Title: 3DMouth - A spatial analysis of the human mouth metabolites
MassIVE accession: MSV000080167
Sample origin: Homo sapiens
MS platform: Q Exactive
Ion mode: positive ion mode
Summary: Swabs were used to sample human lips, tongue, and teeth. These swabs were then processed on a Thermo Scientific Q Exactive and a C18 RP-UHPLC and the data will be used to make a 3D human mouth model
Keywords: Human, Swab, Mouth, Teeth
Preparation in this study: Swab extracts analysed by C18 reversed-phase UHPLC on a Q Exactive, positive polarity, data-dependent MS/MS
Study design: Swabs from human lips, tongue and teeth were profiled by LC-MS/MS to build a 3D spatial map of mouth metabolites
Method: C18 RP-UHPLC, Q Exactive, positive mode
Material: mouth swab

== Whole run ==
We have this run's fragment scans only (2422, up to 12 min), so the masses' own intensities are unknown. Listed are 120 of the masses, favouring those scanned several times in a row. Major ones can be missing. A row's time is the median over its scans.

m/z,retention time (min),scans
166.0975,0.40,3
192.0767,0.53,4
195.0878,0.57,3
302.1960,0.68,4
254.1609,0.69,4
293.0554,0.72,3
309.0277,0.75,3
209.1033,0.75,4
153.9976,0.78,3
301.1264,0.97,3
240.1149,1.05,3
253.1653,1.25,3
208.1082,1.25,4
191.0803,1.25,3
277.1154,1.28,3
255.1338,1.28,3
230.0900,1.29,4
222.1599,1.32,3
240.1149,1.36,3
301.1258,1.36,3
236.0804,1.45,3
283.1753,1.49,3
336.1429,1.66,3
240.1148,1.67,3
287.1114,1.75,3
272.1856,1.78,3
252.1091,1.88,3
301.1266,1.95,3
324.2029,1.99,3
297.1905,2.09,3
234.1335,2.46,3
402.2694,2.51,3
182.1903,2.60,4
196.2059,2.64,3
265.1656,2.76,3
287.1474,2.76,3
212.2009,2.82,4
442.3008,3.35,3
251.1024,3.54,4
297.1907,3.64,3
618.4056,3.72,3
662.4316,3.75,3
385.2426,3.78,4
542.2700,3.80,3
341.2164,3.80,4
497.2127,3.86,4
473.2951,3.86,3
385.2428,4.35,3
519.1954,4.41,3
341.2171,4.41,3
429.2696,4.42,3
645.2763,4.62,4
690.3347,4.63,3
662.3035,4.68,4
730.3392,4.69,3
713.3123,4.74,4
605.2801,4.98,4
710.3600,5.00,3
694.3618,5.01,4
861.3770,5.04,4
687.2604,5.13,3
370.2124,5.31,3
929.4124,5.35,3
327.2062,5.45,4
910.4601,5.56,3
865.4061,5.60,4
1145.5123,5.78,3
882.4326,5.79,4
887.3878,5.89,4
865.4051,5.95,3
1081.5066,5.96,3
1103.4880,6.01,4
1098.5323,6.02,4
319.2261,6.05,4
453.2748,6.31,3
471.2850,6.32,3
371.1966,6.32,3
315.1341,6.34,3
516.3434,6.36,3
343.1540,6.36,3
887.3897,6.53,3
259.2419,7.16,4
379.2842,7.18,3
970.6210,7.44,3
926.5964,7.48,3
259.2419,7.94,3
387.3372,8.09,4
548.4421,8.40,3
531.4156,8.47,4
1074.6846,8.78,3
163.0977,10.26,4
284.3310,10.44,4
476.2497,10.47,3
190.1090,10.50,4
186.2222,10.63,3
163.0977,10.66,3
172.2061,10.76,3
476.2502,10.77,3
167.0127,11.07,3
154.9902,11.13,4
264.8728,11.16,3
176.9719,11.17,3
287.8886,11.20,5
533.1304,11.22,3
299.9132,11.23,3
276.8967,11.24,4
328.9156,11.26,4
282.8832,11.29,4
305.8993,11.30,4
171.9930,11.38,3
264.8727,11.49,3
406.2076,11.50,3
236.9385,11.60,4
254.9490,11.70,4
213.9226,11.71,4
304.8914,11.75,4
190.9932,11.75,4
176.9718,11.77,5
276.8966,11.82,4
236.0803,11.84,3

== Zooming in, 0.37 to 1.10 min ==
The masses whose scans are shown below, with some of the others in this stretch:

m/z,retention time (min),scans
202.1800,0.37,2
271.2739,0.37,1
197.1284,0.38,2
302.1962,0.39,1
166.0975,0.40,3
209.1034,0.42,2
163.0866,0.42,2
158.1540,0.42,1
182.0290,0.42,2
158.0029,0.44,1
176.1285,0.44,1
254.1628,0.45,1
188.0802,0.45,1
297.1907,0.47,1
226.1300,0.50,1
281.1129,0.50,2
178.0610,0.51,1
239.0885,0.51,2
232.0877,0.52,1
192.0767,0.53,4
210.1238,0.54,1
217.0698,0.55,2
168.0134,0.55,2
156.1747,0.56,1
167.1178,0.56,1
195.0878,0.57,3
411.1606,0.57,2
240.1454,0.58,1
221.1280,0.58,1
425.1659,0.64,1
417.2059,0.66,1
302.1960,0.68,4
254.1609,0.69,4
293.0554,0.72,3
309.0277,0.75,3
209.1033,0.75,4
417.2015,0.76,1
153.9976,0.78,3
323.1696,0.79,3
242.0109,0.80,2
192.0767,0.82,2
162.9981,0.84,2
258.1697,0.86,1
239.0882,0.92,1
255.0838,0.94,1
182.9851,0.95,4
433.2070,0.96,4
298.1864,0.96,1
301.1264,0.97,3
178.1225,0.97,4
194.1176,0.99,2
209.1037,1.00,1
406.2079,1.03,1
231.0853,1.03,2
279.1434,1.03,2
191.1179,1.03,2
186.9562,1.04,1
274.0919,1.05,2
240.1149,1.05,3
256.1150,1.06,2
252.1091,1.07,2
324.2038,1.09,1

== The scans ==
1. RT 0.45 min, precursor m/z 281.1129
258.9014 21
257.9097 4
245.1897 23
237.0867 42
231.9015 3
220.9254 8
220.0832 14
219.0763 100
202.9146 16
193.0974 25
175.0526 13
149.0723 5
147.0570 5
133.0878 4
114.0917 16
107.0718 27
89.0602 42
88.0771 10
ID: Tentative composition C13H17N2O5+. Confidence 0.71.

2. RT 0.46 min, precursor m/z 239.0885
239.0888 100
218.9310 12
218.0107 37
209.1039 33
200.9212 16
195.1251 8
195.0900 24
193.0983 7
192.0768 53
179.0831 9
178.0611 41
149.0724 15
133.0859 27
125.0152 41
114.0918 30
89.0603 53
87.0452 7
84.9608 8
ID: Tentative composition C10H16NaO5+. This ion alone may not settle the call.

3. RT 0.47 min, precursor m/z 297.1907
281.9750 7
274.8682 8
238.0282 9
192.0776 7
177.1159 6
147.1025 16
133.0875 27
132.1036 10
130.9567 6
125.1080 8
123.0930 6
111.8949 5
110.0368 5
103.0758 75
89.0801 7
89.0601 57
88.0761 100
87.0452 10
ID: Composition C13H29O7+; not identified further. Confidence 0.98.

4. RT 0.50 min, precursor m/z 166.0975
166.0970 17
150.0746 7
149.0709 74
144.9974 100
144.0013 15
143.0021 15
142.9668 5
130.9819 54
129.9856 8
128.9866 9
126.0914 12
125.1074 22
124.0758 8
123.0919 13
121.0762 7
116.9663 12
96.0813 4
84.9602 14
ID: Neutral losses: NH3 to 149.0709, HNCO to 123.0919. C8H12N3O+; most likely C8H11N3O as [M+H]+. No structure assigned. Much of the strong signal is not assigned to this ion.

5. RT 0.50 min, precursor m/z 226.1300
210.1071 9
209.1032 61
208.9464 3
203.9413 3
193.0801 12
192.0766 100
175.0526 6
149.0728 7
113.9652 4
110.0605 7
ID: Neutral losses: NH3 to 209.1032. Tentative composition C9H16N5O2+. Much of the strong signal is not assigned to this ion.

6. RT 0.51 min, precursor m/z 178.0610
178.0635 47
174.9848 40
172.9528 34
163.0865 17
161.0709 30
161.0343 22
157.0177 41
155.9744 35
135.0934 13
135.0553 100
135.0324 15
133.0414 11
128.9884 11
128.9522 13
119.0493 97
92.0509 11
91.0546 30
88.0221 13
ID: Neutral losses: NH3 to 161.0343, HNCO to 135.0553. Composition C8H8N3O2+; not identified further.

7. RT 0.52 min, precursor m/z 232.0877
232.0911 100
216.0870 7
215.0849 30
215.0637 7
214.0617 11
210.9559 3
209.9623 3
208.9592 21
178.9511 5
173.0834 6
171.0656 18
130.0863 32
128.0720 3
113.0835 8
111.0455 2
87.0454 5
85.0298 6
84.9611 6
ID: No confident formula. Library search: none.

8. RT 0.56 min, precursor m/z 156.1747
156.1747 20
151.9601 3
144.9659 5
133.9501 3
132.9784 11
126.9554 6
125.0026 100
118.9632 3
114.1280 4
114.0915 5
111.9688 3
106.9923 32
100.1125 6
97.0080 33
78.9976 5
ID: Composition C10H22N+; not identified further. Much of the strong signal is not assigned to this ion.

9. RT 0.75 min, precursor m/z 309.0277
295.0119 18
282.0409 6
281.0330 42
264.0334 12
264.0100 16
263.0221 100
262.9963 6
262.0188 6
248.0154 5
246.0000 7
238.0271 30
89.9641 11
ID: Neutral losses: CO to 281.0330, CH2O2 to 263.0221. Formula candidates: C11H9N4O5S+, score 0.08. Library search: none.

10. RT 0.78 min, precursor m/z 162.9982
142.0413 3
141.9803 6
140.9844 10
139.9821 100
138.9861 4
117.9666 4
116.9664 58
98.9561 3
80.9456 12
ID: Reads as inorganic or metal-containing ion. Confidence 0.80.

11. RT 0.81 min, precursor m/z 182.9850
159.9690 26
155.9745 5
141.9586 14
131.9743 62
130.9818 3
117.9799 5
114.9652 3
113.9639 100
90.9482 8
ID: Reads as inorganic or metal-containing ion. Confidence 0.80.

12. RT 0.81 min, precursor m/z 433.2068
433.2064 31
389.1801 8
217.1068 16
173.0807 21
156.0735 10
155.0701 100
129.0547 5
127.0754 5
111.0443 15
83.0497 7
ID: [M+H]+ of C20H32O10; best candidate, uncertain: 1,4,7,14,17,20-hexaoxacyclohexacosane-8,13,21,26-tetrone, O=C1CCCCC(=O)OCCOCCOC(=O)CCCCC(=O)OCCOCCO1. Confidence 0.67.
Structure candidates for C20H32O10 [M+H]+, most likely first:
- 1,4,7,14,17,20-hexaoxacyclohexacosane-8,13,21,26-tetrone, O=C1CCCCC(=O)OCCOCCOC(=O)CCCCC(=O)OCCOCCO1, p=67%
- other, p=33%

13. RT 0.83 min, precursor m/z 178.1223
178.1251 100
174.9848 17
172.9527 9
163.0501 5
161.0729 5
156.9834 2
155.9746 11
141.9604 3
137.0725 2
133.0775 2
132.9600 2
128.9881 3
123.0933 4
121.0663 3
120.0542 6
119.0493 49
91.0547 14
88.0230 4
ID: Neutral losses: C3H9N to 119.0493. Small ions: 91.0547 C7H7+. No confident formula. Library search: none.

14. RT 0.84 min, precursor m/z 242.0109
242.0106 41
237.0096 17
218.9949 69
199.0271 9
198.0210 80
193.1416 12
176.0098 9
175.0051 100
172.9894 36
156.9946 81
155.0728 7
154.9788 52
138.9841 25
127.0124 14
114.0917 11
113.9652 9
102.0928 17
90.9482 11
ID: Likely iron adduct ion: FeC8H12NO4+. Confidence 0.91.

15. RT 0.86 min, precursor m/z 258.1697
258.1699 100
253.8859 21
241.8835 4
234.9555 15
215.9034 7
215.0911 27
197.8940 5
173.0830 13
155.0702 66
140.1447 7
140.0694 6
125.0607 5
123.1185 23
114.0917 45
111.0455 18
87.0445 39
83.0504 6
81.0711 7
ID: Tentative composition C13H24NO4+. A better scan would help confirm this. Confidence 0.70.
Structure candidates for C13H23NO4 [M+H]+, most likely first:
- 4-oxo-4-(2,2,6,6-tetramethylpiperidin-4-yl)oxybutanoic acid, CC1(C)CC(OC(=O)CCC(=O)O)CC(C)(C)N1, p=11%
- other, p=89%

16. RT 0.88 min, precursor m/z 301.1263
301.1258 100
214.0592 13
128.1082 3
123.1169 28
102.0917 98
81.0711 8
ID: C13H18N4NaO3+; most likely C13H18N4O3 as [M+Na]+. No structure assigned. This ion alone may not settle the call. Confidence 0.75.

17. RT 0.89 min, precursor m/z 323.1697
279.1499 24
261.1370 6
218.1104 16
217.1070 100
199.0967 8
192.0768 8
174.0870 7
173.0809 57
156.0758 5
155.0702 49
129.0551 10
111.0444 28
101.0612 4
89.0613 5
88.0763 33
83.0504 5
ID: Tentative composition C14H27O8+. Confidence 0.89.

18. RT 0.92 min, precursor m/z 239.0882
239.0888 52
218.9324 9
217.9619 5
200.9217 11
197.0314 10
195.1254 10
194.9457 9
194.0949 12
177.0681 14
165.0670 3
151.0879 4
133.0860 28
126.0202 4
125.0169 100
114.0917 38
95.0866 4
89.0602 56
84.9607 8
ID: Composition C10H16NaO5+; not identified further. This ion alone may not settle the call. Much of the strong signal is not assigned to this ion.

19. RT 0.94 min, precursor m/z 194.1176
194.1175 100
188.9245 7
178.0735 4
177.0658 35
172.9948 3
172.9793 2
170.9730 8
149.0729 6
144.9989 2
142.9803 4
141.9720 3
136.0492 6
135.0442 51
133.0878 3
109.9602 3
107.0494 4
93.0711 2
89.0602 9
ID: Neutral losses: C3H9N to 135.0442. Composition C11H16NO2+; not identified further.

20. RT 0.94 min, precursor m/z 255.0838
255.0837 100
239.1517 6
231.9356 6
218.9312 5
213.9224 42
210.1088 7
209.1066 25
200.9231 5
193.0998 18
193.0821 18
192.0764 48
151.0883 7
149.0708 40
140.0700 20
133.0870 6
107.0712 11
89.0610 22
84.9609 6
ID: Small ions: 133.0870 C6H13O3+, 107.0712 C4H11O3+. No confident formula. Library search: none.

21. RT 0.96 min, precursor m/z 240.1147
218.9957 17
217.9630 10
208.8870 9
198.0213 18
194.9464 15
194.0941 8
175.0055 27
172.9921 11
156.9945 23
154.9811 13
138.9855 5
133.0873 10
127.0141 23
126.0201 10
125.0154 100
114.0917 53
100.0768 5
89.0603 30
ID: Small ions: 100.0768 C5H10NO+. No confident formula. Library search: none.

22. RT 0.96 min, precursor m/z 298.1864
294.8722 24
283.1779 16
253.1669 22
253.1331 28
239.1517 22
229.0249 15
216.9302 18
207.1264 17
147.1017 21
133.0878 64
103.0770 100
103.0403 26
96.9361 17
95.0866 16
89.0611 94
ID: Tentative composition C12H28NO7+. A better scan would help confirm this.

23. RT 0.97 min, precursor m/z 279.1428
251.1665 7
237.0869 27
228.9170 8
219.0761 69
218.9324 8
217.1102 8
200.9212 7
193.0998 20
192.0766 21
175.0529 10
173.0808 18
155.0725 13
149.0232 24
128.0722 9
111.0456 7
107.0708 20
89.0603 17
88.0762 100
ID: Elutes with scan 16, and the two masses fit one molecule, C13H18N4O3, as [M+Na]+ there and [M+H]+ here. The ion is then C13H19N4O3+.

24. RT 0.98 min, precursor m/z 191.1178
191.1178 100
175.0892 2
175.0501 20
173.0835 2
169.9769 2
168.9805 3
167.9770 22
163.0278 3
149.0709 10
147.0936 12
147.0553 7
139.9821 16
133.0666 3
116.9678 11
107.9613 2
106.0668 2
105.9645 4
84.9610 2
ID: Neutral losses: C3H6 to 149.0709. Tentative composition C11H15N2O+. A better scan would help confirm this.

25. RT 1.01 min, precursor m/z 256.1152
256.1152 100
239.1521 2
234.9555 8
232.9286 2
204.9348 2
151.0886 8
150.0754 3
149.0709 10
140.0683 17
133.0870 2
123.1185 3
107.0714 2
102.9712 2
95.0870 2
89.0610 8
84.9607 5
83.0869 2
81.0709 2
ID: Composition C10H19NNaO5+; not identified further. A better scan would help confirm this.

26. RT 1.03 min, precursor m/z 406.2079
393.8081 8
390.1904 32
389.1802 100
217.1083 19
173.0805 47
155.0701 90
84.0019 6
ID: Neutral losses: NH3 to 389.1802. Tentatively 1,4,7,14,17-pentaoxacyclotricosane-8,13,18,23-tetrone, O=C1CCCCC(=O)OCCOC(=O)CCCCC(=O)OCCOCCO1 or a related isomer (C18H28O9, [M+NH4]+). Confidence 0.52. Likely class: Carboxylic acids and derivatives.
Structure candidates for C18H28O9 [M+NH4]+, most likely first:
- 1,4,7,14,17-pentaoxacyclotricosane-8,13,18,23-tetrone, O=C1CCCCC(=O)OCCOC(=O)CCCCC(=O)OCCOCCO1, p=38%
- other, p=62%

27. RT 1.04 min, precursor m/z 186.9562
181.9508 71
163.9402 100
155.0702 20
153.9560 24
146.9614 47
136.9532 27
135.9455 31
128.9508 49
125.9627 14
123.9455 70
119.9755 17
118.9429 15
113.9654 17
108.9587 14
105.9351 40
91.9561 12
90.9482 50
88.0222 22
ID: Reads as inorganic or metal-containing ion. Confidence 0.80.

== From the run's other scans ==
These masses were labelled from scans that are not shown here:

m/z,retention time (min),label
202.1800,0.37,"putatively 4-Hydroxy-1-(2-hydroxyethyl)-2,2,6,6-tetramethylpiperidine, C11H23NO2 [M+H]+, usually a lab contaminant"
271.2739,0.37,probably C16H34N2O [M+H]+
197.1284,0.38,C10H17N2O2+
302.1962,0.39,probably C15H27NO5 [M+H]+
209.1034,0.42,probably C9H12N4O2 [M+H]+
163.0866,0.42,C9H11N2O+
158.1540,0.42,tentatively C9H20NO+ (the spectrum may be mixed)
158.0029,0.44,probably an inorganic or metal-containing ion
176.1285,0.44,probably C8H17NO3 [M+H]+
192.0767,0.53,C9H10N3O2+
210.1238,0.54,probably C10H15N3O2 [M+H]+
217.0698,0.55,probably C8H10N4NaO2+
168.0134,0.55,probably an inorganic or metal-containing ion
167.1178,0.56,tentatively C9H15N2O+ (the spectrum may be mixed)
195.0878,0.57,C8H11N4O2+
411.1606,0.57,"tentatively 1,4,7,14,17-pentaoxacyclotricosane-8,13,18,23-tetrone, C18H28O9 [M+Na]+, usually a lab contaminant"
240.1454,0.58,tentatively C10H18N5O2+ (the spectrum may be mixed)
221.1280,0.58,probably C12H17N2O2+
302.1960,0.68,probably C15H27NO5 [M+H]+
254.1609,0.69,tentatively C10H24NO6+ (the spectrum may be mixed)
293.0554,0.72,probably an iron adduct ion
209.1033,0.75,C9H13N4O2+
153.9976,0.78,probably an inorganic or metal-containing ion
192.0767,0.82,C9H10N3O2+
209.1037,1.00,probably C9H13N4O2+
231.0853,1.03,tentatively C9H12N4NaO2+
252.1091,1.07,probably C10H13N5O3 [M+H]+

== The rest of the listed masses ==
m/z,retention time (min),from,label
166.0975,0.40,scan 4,probably C8H11N3O [M+H]+ (the spectrum may be mixed)
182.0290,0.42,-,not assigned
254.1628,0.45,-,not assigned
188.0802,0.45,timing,probably [M+Na]+ of the molecule that gives 166.0975 (C8H11N3O)
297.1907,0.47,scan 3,C13H29O7+
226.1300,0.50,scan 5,tentatively C9H16N5O2+ (the spectrum may be mixed)
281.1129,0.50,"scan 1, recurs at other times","tentatively C13H17N2O5+ (perhaps background, or a peak's tail)"
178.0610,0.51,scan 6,probably C8H8N3O2+
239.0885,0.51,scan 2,tentatively C10H16NaO5+
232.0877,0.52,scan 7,not assigned
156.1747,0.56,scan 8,probably C10H22N+ (the spectrum may be mixed)
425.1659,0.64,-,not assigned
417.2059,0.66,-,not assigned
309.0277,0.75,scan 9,not assigned
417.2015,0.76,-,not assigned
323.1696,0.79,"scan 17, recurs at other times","tentatively C14H27O8+ (perhaps background, or a peak's tail)"
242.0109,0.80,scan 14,probably an iron adduct ion
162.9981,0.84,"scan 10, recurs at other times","probably an inorganic or metal-containing ion (perhaps background, or a peak's tail)"
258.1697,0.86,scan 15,tentatively C13H24NO4+
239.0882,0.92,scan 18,probably C10H16NaO5+ (the spectrum may be mixed)
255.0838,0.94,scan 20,not assigned
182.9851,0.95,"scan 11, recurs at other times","probably an inorganic or metal-containing ion (perhaps background, or a peak's tail)"
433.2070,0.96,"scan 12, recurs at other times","tentatively 1,4,7,14,17,20-hexaoxacyclohexacosane-8,13,21,26-tetrone, C20H32O10 [M+H]+, usually a lab contaminant (perhaps background, or a peak's tail)"
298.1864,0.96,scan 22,tentatively C12H28NO7+
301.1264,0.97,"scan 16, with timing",probably [M+Na]+ of the molecule that gives 279.1434 (C13H18N4O3)
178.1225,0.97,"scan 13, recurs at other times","not assigned (perhaps background, or a peak's tail)"
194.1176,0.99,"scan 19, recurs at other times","probably C11H16NO2+ (perhaps background, or a peak's tail)"
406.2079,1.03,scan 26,"tentatively 1,4,7,14,17-pentaoxacyclotricosane-8,13,18,23-tetrone or an isomer, C18H28O9 [M+NH4]+, usually a lab contaminant"
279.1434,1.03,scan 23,probably C13H18N4O3 [M+H]+
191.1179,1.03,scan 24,tentatively C11H15N2O+
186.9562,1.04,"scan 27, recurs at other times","probably an inorganic or metal-containing ion (perhaps background, or a peak's tail)"
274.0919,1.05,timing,probably [M+Na]+ of the molecule that gives 252.1091 (C10H13N5O3)
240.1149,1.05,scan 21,not assigned
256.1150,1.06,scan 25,probably C10H19NNaO5+
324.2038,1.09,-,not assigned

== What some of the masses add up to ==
- At 0.40 min, 2 masses probably come from one molecule, C8H11N3O: 166.0975 [M+H]+ and 188.0802 [M+Na]+.
- At 1.03 min, 2 masses probably come from one molecule, C13H18N4O3: 279.1434 [M+H]+ and 301.1264 [M+Na]+.
- At 1.07 min, 2 masses probably come from one molecule, C10H13N5O3: 252.1091 [M+H]+ and 274.0919 [M+Na]+.